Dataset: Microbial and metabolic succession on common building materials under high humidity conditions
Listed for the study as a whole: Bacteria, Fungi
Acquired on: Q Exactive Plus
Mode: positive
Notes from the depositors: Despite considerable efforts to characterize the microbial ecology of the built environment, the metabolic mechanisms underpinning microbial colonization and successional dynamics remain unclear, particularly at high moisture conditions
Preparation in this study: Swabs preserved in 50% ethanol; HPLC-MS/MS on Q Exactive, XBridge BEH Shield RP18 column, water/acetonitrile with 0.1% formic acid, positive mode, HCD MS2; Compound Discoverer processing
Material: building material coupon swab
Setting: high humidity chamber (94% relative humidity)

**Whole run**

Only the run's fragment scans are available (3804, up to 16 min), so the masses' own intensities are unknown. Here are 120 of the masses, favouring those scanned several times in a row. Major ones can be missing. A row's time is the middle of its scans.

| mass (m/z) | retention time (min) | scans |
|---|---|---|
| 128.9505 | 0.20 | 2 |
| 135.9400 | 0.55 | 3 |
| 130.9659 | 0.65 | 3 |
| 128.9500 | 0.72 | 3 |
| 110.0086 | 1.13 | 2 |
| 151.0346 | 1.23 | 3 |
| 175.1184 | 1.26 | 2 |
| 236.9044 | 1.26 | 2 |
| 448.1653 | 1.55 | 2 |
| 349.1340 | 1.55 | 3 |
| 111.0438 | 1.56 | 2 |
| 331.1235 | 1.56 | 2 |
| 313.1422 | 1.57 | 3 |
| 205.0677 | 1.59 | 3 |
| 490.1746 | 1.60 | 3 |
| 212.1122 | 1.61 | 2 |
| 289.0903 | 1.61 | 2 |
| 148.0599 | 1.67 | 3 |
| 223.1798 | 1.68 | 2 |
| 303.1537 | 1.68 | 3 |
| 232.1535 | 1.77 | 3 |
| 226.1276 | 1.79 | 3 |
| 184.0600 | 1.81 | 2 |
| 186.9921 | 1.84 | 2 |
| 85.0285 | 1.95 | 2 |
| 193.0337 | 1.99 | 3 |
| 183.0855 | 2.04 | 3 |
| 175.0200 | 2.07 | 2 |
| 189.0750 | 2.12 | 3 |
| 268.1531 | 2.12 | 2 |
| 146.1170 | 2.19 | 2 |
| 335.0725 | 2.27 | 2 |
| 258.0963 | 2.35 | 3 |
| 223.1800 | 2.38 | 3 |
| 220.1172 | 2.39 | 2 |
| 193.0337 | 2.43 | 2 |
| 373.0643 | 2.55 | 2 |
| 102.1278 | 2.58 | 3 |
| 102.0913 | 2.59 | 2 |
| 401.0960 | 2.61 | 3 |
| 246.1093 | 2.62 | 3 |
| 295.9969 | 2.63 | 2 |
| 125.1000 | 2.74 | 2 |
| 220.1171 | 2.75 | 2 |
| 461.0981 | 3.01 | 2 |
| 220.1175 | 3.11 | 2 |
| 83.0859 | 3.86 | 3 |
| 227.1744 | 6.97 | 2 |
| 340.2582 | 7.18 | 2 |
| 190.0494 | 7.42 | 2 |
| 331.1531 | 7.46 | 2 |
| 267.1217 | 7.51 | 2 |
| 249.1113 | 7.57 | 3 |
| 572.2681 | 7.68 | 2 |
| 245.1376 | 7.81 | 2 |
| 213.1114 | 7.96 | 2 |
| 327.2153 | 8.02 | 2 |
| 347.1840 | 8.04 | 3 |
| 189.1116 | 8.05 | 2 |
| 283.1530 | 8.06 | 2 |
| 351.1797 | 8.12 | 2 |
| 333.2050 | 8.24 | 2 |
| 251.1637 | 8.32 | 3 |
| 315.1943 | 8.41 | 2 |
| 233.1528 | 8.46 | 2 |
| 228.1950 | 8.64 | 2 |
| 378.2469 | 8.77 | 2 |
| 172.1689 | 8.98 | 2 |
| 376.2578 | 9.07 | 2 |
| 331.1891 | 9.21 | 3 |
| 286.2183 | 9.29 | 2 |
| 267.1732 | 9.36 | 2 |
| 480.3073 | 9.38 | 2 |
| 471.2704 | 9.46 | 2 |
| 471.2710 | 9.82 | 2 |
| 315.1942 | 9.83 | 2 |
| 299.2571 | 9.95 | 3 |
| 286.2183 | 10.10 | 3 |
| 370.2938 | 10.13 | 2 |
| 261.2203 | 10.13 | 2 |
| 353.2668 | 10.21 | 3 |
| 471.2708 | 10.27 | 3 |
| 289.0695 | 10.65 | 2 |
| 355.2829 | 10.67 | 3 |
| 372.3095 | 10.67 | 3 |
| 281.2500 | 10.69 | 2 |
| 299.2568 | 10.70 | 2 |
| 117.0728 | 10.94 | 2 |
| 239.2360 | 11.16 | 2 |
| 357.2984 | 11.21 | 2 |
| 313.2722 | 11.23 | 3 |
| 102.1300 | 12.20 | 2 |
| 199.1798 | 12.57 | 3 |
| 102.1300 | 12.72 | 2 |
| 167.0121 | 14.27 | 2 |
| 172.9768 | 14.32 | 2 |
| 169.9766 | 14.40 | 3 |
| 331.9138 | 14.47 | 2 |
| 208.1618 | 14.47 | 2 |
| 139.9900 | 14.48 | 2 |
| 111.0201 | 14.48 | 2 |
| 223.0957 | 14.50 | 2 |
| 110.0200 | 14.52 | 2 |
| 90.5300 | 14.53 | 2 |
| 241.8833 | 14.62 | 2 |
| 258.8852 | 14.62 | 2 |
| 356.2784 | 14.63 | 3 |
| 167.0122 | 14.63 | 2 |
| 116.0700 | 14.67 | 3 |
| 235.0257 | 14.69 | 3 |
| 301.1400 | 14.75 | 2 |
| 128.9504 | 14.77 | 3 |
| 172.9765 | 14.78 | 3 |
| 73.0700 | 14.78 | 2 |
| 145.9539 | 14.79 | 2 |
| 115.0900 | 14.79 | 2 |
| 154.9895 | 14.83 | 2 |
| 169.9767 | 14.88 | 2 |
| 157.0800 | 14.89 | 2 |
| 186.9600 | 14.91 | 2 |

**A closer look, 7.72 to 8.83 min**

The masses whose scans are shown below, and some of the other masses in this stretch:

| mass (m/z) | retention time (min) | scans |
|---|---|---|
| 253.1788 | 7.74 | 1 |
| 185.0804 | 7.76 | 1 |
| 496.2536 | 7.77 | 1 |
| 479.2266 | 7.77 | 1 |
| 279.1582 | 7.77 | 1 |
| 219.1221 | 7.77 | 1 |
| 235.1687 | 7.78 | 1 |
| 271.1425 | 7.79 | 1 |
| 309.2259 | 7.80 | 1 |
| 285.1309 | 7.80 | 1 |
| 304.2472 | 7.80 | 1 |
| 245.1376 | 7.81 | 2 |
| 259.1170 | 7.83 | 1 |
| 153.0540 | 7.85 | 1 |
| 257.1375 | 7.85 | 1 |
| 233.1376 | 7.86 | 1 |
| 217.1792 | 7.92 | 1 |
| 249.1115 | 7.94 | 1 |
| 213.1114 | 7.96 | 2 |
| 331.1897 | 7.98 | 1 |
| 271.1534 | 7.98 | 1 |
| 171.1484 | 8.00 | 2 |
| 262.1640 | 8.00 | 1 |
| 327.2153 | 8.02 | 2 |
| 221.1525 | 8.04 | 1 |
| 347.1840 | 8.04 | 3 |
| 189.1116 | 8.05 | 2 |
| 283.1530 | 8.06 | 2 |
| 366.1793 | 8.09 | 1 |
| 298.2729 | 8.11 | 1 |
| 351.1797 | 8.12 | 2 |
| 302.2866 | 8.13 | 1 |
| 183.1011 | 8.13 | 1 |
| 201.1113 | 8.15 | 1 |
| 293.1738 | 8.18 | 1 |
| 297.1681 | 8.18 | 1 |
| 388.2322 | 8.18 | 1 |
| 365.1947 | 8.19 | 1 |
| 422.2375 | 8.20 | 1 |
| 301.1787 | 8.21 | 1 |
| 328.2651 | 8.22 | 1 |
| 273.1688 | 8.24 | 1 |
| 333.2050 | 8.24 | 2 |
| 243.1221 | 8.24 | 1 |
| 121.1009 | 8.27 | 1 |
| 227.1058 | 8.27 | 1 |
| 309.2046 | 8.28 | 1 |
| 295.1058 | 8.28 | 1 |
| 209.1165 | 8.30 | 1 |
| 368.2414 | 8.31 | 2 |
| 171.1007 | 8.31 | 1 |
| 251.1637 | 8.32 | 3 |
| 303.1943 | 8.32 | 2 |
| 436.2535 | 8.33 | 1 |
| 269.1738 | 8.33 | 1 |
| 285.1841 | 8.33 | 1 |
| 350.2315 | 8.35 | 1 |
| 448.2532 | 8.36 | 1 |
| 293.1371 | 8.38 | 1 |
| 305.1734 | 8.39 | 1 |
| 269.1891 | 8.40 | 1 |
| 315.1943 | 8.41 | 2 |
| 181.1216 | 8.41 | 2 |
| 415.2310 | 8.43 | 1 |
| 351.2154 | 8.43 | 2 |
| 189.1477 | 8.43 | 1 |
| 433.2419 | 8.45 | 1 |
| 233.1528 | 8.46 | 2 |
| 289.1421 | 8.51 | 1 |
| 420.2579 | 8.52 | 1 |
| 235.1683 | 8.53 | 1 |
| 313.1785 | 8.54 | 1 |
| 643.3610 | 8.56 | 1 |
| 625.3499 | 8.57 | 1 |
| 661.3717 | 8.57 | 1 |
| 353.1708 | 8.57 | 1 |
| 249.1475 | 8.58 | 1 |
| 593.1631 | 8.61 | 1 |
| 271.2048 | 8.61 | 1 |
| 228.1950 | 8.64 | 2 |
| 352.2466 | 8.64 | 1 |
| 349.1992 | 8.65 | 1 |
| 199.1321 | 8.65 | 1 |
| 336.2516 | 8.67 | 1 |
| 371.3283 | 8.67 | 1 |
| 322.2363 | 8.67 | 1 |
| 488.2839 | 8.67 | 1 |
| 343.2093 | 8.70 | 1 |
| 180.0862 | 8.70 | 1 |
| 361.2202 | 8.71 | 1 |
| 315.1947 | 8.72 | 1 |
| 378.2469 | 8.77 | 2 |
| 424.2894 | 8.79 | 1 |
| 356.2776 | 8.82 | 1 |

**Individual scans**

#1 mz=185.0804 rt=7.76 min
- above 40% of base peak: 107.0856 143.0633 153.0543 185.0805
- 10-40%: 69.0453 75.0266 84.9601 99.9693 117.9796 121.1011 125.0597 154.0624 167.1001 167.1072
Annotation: Ion C9H13O4+, likely [M+H]+ of C9H12O4; structure open.

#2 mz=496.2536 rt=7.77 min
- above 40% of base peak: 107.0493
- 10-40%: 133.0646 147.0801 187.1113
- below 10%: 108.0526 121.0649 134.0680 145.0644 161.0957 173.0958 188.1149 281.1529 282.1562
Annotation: Tentatively OCC1OC(OC(CCc2ccc(O)cc2)CC(O)CCc2ccc(O)cc2)C(O)C(O)C1O or a related isomer (C25H34O9, [M+NH4]+). (p = 0.52).
Peak assignments:
187.1113: C13H15O+
161.0957: C11H13O+
147.0801: C10H11O+
133.0646: C9H9O+
107.0493: C7H7O+

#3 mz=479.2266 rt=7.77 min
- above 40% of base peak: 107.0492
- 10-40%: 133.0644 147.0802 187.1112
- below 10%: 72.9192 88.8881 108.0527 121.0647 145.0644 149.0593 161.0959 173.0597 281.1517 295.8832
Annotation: Elutes with scan 2, and the two masses fit one molecule, C25H34O9, as [M+NH4]+ there and [M+H]+ here. Tentatively OCC1OC(OC(CCc2ccc(O)cc2)CC(O)CCc2ccc(O)cc2)C(O)C(O)C1O or a related isomer (C25H34O9, [M+H]+). (p = 0.61).
Peak assignments:
187.1112: C13H15O+
161.0959: C11H13O+
147.0802: C10H11O+
133.0644: C9H9O+
107.0492: C7H7O+

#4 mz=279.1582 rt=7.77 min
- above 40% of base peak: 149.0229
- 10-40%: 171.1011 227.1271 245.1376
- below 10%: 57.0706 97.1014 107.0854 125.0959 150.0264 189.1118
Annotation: Likely Dibutyl phthalate, CCCCOC(=O)c1ccccc1C(=O)OCCCC or a close isomer (C16H22O4, [M+H]+). (p = 0.79). Likely class: Benzene and substituted derivatives.
Peak assignments:
227.1271: C12H19O4+ loss of C4H4
189.1118: C9H17O4+ loss of C7H6
171.1011: C9H15O3+
149.0229: C8H5O3+
125.0959: C8H13O+
57.0706: C4H9+

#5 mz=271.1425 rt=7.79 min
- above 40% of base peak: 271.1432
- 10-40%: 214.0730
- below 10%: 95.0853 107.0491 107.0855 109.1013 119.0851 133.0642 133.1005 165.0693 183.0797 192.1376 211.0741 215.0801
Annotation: Best ion formula, uncertain: C16H19N2O2+. (p = 0.79).
Peak assignments:
271.1432: precursor
215.0801: C12H11N2O2+ loss of C4H8
214.0730: C12H10N2O2+•
211.0741: C14H11O2+ loss of C2H8N2
183.0797: C13H11O+ loss of C3H8N2O
165.0693: C13H9+
133.1005: C10H13+
133.0642: C9H9O+
119.0851: C9H11+
109.1013: C8H13+
107.0855: C8H11+
107.0491: C7H7O+
95.0853: C7H11+
Structure candidates for C16H18N2O2 [M+H]+, most likely first:
0.41 Quinolactacin A, CCC(C)C1N=C(O)c2c1n(C)c1ccccc1c2=O
0.23 Quinocitrinine B, CCC(C)C1NC(=O)c2cc3ccc(=O)cc-3n(C)c21
0.03 Quinolactacin E, CC(C)CC1NC(=O)c2c1n(C)c1ccccc1c2=O
0.33 other

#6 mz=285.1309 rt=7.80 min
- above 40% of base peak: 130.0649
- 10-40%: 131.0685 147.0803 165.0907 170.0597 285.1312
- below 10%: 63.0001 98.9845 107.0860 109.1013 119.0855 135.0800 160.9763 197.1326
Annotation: Best ion formula, uncertain: C12H22NaO6+. This ion alone may not settle the call. Some main peaks are unassigned, so the spectrum may be mixed.

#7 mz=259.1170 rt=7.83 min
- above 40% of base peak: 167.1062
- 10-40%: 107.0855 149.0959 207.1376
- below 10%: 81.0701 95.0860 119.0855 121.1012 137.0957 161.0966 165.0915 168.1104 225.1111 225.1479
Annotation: Ion C12H19O6+, likely [M+H]+ of C12H18O6; structure open. (p = 0.80).
Peak assignments:
167.1062: C10H15O2+ loss of C2H4O4
149.0959: C10H13O+
137.0957: C9H13O+
107.0855: C8H11+
Structure candidates for C12H18O6 [M+H]+, most likely first:
0.21 CC1(C(=O)O)CC(C)(C(=O)O)CC(C)(C(=O)O)C1
0.79 other

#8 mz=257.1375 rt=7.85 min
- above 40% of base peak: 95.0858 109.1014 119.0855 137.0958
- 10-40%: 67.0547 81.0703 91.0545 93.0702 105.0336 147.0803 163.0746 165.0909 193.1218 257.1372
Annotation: Ion C13H21O5+, likely [M+H]+ of C13H20O5; structure open. (p = 0.73).
Peak assignments:
257.1372: precursor
193.1218: C12H17O2+ loss of CH2O2 + H2O
165.0909: C10H13O2+ loss of C3H8O3
163.0746: C10H11O2+
147.0803: C10H11O+
137.0958: C9H13O+
119.0855: C9H11+
109.1014: C8H13+
105.0336: C7H5O+
95.0858: C7H11+
93.0702: C7H9+
91.0545: C7H7+
81.0703: C6H9+
67.0547: C5H7+

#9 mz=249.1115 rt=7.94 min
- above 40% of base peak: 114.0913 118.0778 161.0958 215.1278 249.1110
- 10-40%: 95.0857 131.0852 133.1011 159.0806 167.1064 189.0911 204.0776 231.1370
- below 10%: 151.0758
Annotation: Ion C14H17O4+, likely [M+H]+ of C14H16O4; structure open. (p = 0.84).
Peak assignments:
249.1110: precursor
204.0776: C12H12O3+•
189.0911: C12H13O2+ loss of C2H4O2
167.1064: C10H15O2+ loss of C4H2O2
161.0958: C11H13O+ loss of C3H4O3
159.0806: C11H11O+ loss of C3H6O3
151.0758: C9H11O2+ loss of C5H6O2
133.1011: C10H13+
131.0852: C10H11+
118.0778: C9H10+•
95.0857: C7H11+

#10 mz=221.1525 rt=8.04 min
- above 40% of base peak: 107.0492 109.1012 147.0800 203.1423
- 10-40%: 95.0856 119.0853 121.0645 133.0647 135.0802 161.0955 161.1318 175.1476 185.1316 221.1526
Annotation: Composition C14H21O2+; not identified further. (p = 1.00).
Peak assignments:
221.1526: precursor
203.1423: C14H19O+ loss of H2O
185.1316: C14H17+ loss of 2 H2O
175.1476: C13H19+ loss of CH2O2
161.1318: C12H17+ loss of C2H4O2
161.0955: C11H13O+ loss of C3H8O
147.0800: C10H11O+ loss of C4H10O
135.0802: C9H11O+ loss of C5H10O
133.0647: C9H9O+ loss of C5H12O
121.0645: C8H9O+
119.0853: C9H11+
109.1012: C8H13+
107.0492: C7H7O+
95.0856: C7H11+

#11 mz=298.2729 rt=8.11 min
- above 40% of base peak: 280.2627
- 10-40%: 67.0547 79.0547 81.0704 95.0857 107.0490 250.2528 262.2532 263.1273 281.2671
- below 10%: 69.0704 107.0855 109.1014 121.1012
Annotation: Ion C18H36NO2+, likely [M+H]+ of C18H35NO2; structure open. (p = 0.92).
Peak assignments:
280.2627: C18H34NO+ loss of H2O
262.2532: C18H32N+ loss of 2 H2O
250.2528: C17H32N+ loss of CH4O2
121.1012: C9H13+
109.1014: C8H13+
107.0855: C8H11+
107.0490: C7H7O+
95.0857: C7H11+
81.0704: C6H9+
79.0547: C6H7+
69.0704: C5H9+
67.0547: C5H7+

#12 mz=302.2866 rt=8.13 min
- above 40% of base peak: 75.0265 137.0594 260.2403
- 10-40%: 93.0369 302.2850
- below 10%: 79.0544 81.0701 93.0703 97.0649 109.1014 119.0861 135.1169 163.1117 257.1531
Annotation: Mass differences fit C3H6 to 260.2403. Small ions: 119.0861 C9H11+, 97.0649 C6H9O+, 93.0703 C7H9+, 81.0701 C6H9+, 79.0544 C6H7+.

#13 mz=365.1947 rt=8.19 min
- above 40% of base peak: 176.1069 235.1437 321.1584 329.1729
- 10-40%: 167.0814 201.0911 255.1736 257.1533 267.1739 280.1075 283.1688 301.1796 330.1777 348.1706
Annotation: Ion C20H29O6+, likely [M+H]+ of C20H28O6; structure open.

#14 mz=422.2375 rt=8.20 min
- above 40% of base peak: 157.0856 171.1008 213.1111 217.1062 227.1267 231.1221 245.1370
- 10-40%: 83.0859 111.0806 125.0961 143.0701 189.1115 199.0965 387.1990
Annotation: Best ion formula, uncertain: C19H36NO9+.
Peak assignments:
387.1990: C19H31O8+ loss of H2O + NH3
245.1370: C12H21O5+
231.1221: C11H19O5+
227.1267: C12H19O4+
217.1062: C10H17O5+
213.1111: C11H17O4+
199.0965: C10H15O4+
189.1115: C9H17O4+
171.1008: C9H15O3+
157.0856: C8H13O3+
143.0701: C7H11O3+
125.0961: C8H13O+
111.0806: C7H11O+
83.0859: C6H11+

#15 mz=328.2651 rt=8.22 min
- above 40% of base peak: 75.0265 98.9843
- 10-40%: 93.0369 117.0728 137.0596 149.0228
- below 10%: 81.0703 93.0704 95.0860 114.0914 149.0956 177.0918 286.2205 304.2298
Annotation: Small ions: 114.0914 C6H12NO+, 95.0860 C7H11+, 81.0703 C6H9+.

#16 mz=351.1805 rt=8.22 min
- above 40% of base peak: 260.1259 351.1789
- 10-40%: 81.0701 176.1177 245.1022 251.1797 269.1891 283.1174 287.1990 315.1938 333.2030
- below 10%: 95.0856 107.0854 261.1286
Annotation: Ranked ion formulas (unconfirmed): C20H23N4O2+, score 0.49. Small ions: 107.0854 C8H11+, 95.0856 C7H11+, 81.0701 C6H9+.

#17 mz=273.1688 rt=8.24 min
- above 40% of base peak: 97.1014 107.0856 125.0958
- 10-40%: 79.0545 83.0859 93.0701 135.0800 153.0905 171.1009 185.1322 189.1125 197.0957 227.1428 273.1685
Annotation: Best ion formula, uncertain: C14H25O5+. (p = 0.63).
Peak assignments:
273.1685: precursor
189.1125: C9H17O4+ loss of C5H8O
171.1009: C9H15O3+
153.0905: C9H13O2+
135.0800: C9H11O+
125.0958: C8H13O+
107.0856: C8H11+
97.1014: C7H13+
93.0701: C7H9+
83.0859: C6H11+
79.0545: C6H7+

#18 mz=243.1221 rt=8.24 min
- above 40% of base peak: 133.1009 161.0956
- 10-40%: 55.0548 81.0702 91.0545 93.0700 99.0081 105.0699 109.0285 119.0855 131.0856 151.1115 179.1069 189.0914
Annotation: A weak lead: FA 12:3;O3, C12H18O5, [M+H]+. (p = 0.55).
Peak assignments:
189.0914: C12H13O2+ loss of 3 H2O
179.1069: C11H15O2+ loss of CH2O2 + H2O
161.0956: C11H13O+
151.1115: C10H15O+ loss of C2H4O4
133.1009: C10H13+
131.0856: C10H11+
119.0855: C9H11+
109.0285: C6H5O2+
105.0699: C8H9+
99.0081: C4H3O3+
93.0700: C7H9+
91.0545: C7H7+
81.0702: C6H9+
55.0548: C4H7+

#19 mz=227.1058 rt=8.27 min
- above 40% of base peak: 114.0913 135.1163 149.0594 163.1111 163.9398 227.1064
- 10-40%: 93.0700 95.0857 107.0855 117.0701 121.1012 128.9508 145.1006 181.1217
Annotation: Composition C15H15O2+; not identified further. A better scan would help confirm this.

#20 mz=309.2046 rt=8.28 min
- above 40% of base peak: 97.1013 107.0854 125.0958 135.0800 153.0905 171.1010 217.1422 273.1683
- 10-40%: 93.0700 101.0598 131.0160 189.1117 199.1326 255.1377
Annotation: Best ion formula, uncertain: C18H29O4+. (p = 0.65).
Peak assignments:
217.1422: C11H21O4+ loss of C7H8
199.1326: C11H19O3+
189.1117: C9H17O4+
171.1010: C9H15O3+
153.0905: C9H13O2+
135.0800: C9H11O+
125.0958: C8H13O+
107.0854: C8H11+
101.0598: C5H9O2+
97.1013: C7H13+
93.0700: C7H9+

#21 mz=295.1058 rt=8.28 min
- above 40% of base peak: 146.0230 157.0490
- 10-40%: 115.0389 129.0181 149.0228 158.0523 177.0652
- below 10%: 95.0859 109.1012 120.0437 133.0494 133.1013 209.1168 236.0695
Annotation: Likely cyclopenin, CN1C(=O)c2ccccc2N=C(O)C12OC2c1ccccc1 (C17H14N2O3, [M+H]+). Some main peaks are unassigned, so the spectrum may be mixed.

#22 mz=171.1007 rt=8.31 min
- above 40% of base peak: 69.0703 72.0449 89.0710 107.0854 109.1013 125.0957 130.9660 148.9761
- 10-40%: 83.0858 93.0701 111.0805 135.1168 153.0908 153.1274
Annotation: Ion C9H15O3+, likely [M+H]+ of C9H14O3; structure open. A better scan would help confirm this. (p = 0.90).
Peak assignments:
153.0908: C9H13O2+ loss of H2O
125.0957: C8H13O+ loss of CH2O2
111.0805: C7H11O+ loss of C2H4O2
109.1013: C8H13+ loss of CH2O3
107.0854: C8H11+ loss of CH2O2 + H2O
93.0701: C7H9+ loss of C2H6O3
83.0858: C6H11+ loss of C3H4O3
69.0703: C5H9+
Structure candidates for C9H14O3 [M+H]+, most likely first:
0.18 4-hydroxybut-2-enyl 2-methylbut-2-enoate, CC=C(C)C(=O)OCC=CCO
0.04 Myrotheciumone A, CC1C2CC(=O)OC2CC1(C)O
0.78 other

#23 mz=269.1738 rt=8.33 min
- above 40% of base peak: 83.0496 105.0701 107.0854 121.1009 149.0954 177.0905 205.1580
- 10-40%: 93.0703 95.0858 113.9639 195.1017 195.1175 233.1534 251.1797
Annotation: Ion C15H25O4+, likely [M+H]+ of C15H24O4; structure open. (p = 0.78).
Peak assignments:
233.1534: C15H21O2+ loss of 2 H2O
205.1580: C14H21O+ loss of CH2O2 + H2O
195.1017: C11H15O3+ loss of C4H10O
149.0954: C10H13O+
121.1009: C9H13+
107.0854: C8H11+
105.0701: C8H9+
95.0858: C7H11+
93.0703: C7H9+
83.0496: C5H7O+

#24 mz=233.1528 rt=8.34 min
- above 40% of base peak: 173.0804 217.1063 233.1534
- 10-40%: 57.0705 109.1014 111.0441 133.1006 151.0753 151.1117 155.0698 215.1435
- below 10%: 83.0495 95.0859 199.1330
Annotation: Composition C15H21O2+; not identified further.

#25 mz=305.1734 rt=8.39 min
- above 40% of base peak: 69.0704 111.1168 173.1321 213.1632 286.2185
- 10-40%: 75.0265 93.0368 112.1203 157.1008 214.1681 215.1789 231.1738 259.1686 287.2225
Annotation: Ion C18H25O4+, likely [M+H]+ of C18H24O4; structure open. (p = 0.87).
Peak assignments:
259.1686: C17H23O2+ loss of CH2O2
231.1738: C16H23O+ loss of C2H2O3
215.1789: C16H23+ loss of C2H2O4
213.1632: C16H21+ loss of C2H4O4
173.1321: C13H17+
157.1008: C12H13+
111.1168: C8H15+
69.0704: C5H9+

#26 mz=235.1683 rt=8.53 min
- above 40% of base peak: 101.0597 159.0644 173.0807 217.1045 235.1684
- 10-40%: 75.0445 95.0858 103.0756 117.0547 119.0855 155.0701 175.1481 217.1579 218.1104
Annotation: Composition C15H23O2+; not identified further. (p = 0.98).
Peak assignments:
235.1684: precursor
217.1579: C15H21O+ loss of H2O
175.1481: C13H19+ loss of C2H4O2
119.0855: C9H11+
103.0756: C5H11O2+
101.0597: C5H9O2+
95.0858: C7H11+
75.0445: C3H7O2+

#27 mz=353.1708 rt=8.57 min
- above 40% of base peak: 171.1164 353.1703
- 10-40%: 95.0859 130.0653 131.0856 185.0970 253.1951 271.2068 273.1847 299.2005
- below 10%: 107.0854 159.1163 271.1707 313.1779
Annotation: Best ion formula, uncertain: C20H26NaO4+. A better scan would help confirm this. (p = 0.72).
Peak assignments:
353.1703: precursor
273.1847: C18H25O2+ loss of C2HNaO2
171.1164: C13H15+
159.1163: C12H15+
131.0856: C10H11+
107.0854: C8H11+
95.0859: C7H11+

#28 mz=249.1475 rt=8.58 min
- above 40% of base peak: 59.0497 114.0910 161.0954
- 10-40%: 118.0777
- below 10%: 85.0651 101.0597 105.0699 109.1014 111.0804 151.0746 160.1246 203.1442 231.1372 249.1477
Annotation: Ion C15H21O3+, likely [M+H]+ of C15H20O3; structure open. (p = 0.71).
Peak assignments:
249.1477: precursor
231.1372: C15H19O2+ loss of H2O
161.0954: C11H13O+ loss of C4H8O2
151.0746: C9H11O2+ loss of C6H10O
118.0777: C9H10+•
111.0804: C7H11O+
109.1014: C8H13+
105.0699: C8H9+
101.0597: C5H9O2+
85.0651: C5H9O+
59.0497: C3H7O+

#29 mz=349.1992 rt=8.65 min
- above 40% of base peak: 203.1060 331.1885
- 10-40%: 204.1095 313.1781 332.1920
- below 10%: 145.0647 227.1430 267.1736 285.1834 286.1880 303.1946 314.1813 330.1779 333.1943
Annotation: Best ion formula, uncertain: C20H29O5+. (p = 0.56).
Peak assignments:
331.1885: C20H27O4+ loss of H2O
313.1781: C20H25O3+ loss of 2 H2O
285.1834: C19H25O2+ loss of CH2O2 + H2O
267.1736: C19H23O+
203.1060: C13H15O2+

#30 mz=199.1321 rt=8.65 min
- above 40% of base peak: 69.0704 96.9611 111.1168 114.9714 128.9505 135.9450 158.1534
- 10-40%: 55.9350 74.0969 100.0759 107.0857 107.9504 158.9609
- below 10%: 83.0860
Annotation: Composition C11H19O3+; not identified further. Some main peaks are unassigned, so the spectrum may be mixed.

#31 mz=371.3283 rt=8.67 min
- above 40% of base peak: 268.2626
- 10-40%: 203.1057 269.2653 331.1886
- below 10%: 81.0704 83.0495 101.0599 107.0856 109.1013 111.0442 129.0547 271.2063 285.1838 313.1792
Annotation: Small ions: 129.0547 C6H9O3+, 111.0442 C6H7O2+, 101.0599 C5H9O2+.

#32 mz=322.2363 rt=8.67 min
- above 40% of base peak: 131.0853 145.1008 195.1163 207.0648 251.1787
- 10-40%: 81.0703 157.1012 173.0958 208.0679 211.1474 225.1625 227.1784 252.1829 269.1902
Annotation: Ion C19H32NO3+, likely [M+NH4]+ of C19H28O3; structure open. (p = 0.79).
Peak assignments:
269.1902: C19H25O+ loss of 2 H2O + NH3
251.1787: C19H23+
227.1784: C17H23+
225.1625: C17H21+
211.1474: C16H19+
173.0958: C12H13O+
157.1012: C12H13+
145.1008: C11H13+
131.0853: C10H11+
81.0703: C6H9+
Structure candidates for C19H28O3 [M+NH4]+, most likely first:
0.35 7a hydroxy dhea, CC12CCC3C(C(O)C=C4CC(O)CCC43C)C1CCC2=O
0.06 CC12CCC3C(CC=C4C(O)CCCC43CO)C1CCC2=O
0.05 CC12CCC3C(CC(O)C4=CCCCC43CO)C1CCC2=O
0.04 CC12CC(O)C3C(CC=C4CC(O)CCC43C)C1CCC2=O
0.50 other

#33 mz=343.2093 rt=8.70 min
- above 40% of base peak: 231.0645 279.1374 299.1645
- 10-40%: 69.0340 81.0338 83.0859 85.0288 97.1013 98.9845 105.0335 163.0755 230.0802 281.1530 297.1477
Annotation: Small ions: 97.1013 C7H13+, 85.0288 C4H5O2+, 83.0859 C6H11+, 81.0338 C5H5O+, 69.0340 C4H5O+.

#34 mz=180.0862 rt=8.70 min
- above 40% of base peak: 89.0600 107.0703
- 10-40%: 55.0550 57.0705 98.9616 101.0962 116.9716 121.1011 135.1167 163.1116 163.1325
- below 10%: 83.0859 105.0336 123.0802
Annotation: Ion C6H14NO5+, likely [M+NH4]+ of C6H10O5; structure open. (p = 0.79).
Peak assignments:
107.0703: C4H11O3+ loss of C2H3NO2
89.0600: C4H9O2+ loss of C2H5NO3
57.0705: C4H9+
55.0550: C4H7+

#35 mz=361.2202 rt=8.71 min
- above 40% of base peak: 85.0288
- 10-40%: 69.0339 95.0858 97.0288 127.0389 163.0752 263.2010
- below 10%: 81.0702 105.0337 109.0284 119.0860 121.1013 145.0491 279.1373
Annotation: Ion C18H33O7+, likely [M+H]+ of C18H32O7; structure open. (p = 0.72).
Peak assignments:
263.2010: C17H27O2+
163.0752: C10H11O2+
145.0491: C6H9O4+
127.0389: C6H7O3+
121.1013: C9H13+
119.0860: C9H11+
109.0284: C6H5O2+
105.0337: C7H5O+
97.0288: C5H5O2+
95.0858: C7H11+
85.0288: C4H5O2+
81.0702: C6H9+
69.0339: C4H5O+

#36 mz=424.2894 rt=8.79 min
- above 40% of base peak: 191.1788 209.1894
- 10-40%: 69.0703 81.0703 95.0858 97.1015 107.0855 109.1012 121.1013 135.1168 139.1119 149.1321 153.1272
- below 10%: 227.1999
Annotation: Ranked ion formulas (unconfirmed): C20H42NO8+, score 0.76. Under C20H42NO8+: fragments: 227.1999 C14H27O2+, 209.1894 C14H25O+, 191.1788 C14H23+, 153.1272 C10H17O+, 149.1321 C11H17+, 139.1119 C9H15O+, 135.1168 C10H15+, 121.1013 C9H13+, 109.1012 C8H13+, 107.0855 C8H11+, 97.1015 C7H13+, 95.0858 C7H11+, 81.0703 C6H9+, 69.0703 C5H9+.

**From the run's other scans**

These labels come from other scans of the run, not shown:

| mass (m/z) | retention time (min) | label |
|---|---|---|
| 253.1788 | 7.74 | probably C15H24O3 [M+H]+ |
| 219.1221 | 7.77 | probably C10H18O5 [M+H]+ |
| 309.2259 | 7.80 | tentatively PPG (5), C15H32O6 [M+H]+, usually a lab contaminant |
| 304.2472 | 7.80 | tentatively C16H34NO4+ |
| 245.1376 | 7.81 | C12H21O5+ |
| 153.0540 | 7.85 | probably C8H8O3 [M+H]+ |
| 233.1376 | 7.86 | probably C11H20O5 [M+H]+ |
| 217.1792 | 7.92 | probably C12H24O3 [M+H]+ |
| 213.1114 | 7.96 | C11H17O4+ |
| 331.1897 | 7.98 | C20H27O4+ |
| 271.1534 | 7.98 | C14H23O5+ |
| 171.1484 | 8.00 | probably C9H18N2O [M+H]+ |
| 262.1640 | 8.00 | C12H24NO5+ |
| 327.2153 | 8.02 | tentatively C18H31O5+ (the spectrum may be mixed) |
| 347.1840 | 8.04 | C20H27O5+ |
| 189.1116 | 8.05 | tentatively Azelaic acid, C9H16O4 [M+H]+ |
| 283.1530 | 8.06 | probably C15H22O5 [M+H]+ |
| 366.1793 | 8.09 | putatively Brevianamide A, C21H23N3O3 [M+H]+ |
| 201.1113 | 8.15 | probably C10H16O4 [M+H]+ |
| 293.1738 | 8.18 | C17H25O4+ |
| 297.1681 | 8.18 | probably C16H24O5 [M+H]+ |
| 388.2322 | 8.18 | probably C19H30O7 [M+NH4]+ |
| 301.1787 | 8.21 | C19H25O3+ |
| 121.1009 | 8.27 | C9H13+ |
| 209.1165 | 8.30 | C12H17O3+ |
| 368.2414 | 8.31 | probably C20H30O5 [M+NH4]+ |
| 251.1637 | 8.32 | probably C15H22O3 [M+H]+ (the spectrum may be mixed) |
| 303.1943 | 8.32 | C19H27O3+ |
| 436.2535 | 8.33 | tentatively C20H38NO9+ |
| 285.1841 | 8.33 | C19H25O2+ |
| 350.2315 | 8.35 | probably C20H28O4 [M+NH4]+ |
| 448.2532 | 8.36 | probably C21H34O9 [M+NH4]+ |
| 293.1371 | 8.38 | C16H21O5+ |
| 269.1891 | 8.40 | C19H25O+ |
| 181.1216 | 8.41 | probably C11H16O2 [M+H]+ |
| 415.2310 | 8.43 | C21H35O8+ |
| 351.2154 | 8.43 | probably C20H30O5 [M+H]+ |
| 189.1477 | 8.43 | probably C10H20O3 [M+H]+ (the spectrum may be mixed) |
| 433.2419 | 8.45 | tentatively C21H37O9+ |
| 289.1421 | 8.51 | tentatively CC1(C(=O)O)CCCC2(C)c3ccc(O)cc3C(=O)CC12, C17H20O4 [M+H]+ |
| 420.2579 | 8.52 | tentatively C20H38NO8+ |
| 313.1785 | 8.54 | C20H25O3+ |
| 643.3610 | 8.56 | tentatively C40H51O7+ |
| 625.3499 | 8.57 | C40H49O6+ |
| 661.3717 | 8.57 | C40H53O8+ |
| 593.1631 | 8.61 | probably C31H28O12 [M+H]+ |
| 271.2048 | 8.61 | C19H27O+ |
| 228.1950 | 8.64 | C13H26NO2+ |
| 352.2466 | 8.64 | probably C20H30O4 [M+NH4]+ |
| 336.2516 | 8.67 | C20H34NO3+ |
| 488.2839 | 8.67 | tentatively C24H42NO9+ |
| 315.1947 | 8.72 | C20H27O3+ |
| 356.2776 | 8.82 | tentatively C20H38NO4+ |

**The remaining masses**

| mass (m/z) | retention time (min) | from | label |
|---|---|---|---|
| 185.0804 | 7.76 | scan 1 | probably C9H12O4 [M+H]+ |
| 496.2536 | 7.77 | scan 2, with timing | probably [M+NH4]+ of the molecule that gives 479.2266 (C25H34O9) |
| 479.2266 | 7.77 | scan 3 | tentatively OCC1OC(OC(CCc2ccc(O)cc2)CC(O)CCc2ccc(O)cc2)C(O)C(O)C1O or an isomer, C25H34O9 [M+H]+ |
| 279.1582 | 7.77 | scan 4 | likely Dibutyl phthalate or an isomer, C16H22O4 [M+H]+, usually a lab contaminant |
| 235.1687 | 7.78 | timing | probably [M+H-H2O]+ of the molecule that gives 253.1788 (C15H24O3) |
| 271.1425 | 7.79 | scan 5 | tentatively C16H19N2O2+ |
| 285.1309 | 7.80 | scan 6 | tentatively C12H22NaO6+ (the spectrum may be mixed) |
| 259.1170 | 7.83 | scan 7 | probably C12H18O6 [M+H]+ |
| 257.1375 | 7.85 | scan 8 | probably C13H20O5 [M+H]+ |
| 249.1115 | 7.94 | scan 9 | probably C14H16O4 [M+H]+ |
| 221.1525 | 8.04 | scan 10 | C14H21O2+ |
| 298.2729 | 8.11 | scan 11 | probably C18H35NO2 [M+H]+ |
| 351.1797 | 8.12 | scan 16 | unknown |
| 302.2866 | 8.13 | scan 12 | unknown |
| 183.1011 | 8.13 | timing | probably [M+H-H2O]+ of the molecule that gives 201.1113 (C10H16O4) |
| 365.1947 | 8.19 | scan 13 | probably C20H28O6 [M+H]+ |
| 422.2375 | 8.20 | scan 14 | tentatively C19H36NO9+ |
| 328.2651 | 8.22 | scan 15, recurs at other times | unknown (perhaps background, or a peak's tail) |
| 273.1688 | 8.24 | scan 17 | tentatively C14H25O5+ |
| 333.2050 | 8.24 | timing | probably [M+H-H2O]+ of the molecule that gives 368.2414 (C20H30O5) |
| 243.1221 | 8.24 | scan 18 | tentatively FA 12:3;O3, C12H18O5 [M+H]+ |
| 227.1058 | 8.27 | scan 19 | probably C15H15O2+ |
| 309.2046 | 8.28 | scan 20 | tentatively C18H29O4+ |
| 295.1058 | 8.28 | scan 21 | likely cyclopenin, C17H14N2O3 [M+H]+ (the spectrum may be mixed) |
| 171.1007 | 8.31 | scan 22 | probably C9H14O3 [M+H]+ |
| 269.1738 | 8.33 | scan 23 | probably C15H24O4 [M+H]+ |
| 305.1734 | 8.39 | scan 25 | probably C18H24O4 [M+H]+ |
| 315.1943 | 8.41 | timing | probably [M+H-2H2O]+ of the molecule that gives 351.2154 (C20H30O5) |
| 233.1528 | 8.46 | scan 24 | probably C15H21O2+ |
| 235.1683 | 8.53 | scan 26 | C15H23O2+ |
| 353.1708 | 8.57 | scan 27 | tentatively C20H26NaO4+ |
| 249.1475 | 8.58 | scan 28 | probably C15H20O3 [M+H]+ |
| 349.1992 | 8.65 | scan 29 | tentatively C20H29O5+ |
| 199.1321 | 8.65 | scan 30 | probably C11H19O3+ (the spectrum may be mixed) |
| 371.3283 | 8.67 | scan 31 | unknown |
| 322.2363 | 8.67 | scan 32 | probably C19H28O3 [M+NH4]+ |
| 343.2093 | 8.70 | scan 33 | unknown |
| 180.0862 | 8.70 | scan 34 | probably C6H10O5 [M+NH4]+ |
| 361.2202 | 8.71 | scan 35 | probably C18H32O7 [M+H]+ |
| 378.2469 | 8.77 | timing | probably [M+NH4]+ of the molecule that gives 361.2202 (C18H32O7) |
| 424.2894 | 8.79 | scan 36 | unknown |

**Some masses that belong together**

- At 7.74 min, 2 masses probably come from one molecule, C15H24O3: 253.1788 [M+H]+ and 235.1687 [M+H-H2O]+.
- At 7.77 min, 2 masses probably come from one molecule, tentatively OCC1OC(OC(CCc2ccc(O)cc2)CC(O)CCc2ccc(O)cc2)C(O)C(O)C1O or an isomer (C25H34O9): 479.2266 [M+H]+ and 496.2536 [M+NH4]+.
- At 8.15 min, 2 masses probably come from one molecule, C10H16O4: 201.1113 [M+H]+ and 183.1011 [M+H-H2O]+.
- At 8.31 min, 2 masses probably come from one molecule, C20H30O5: 368.2414 [M+NH4]+ and 333.2050 [M+H-H2O]+.
- At 8.43 min, 2 masses probably come from one molecule, C20H30O5: 351.2154 [M+H]+ and 315.1943 [M+H-2H2O]+.
- At 8.71 min, 2 masses probably come from one molecule, C18H32O7: 361.2202 [M+H]+ and 378.2469 [M+NH4]+.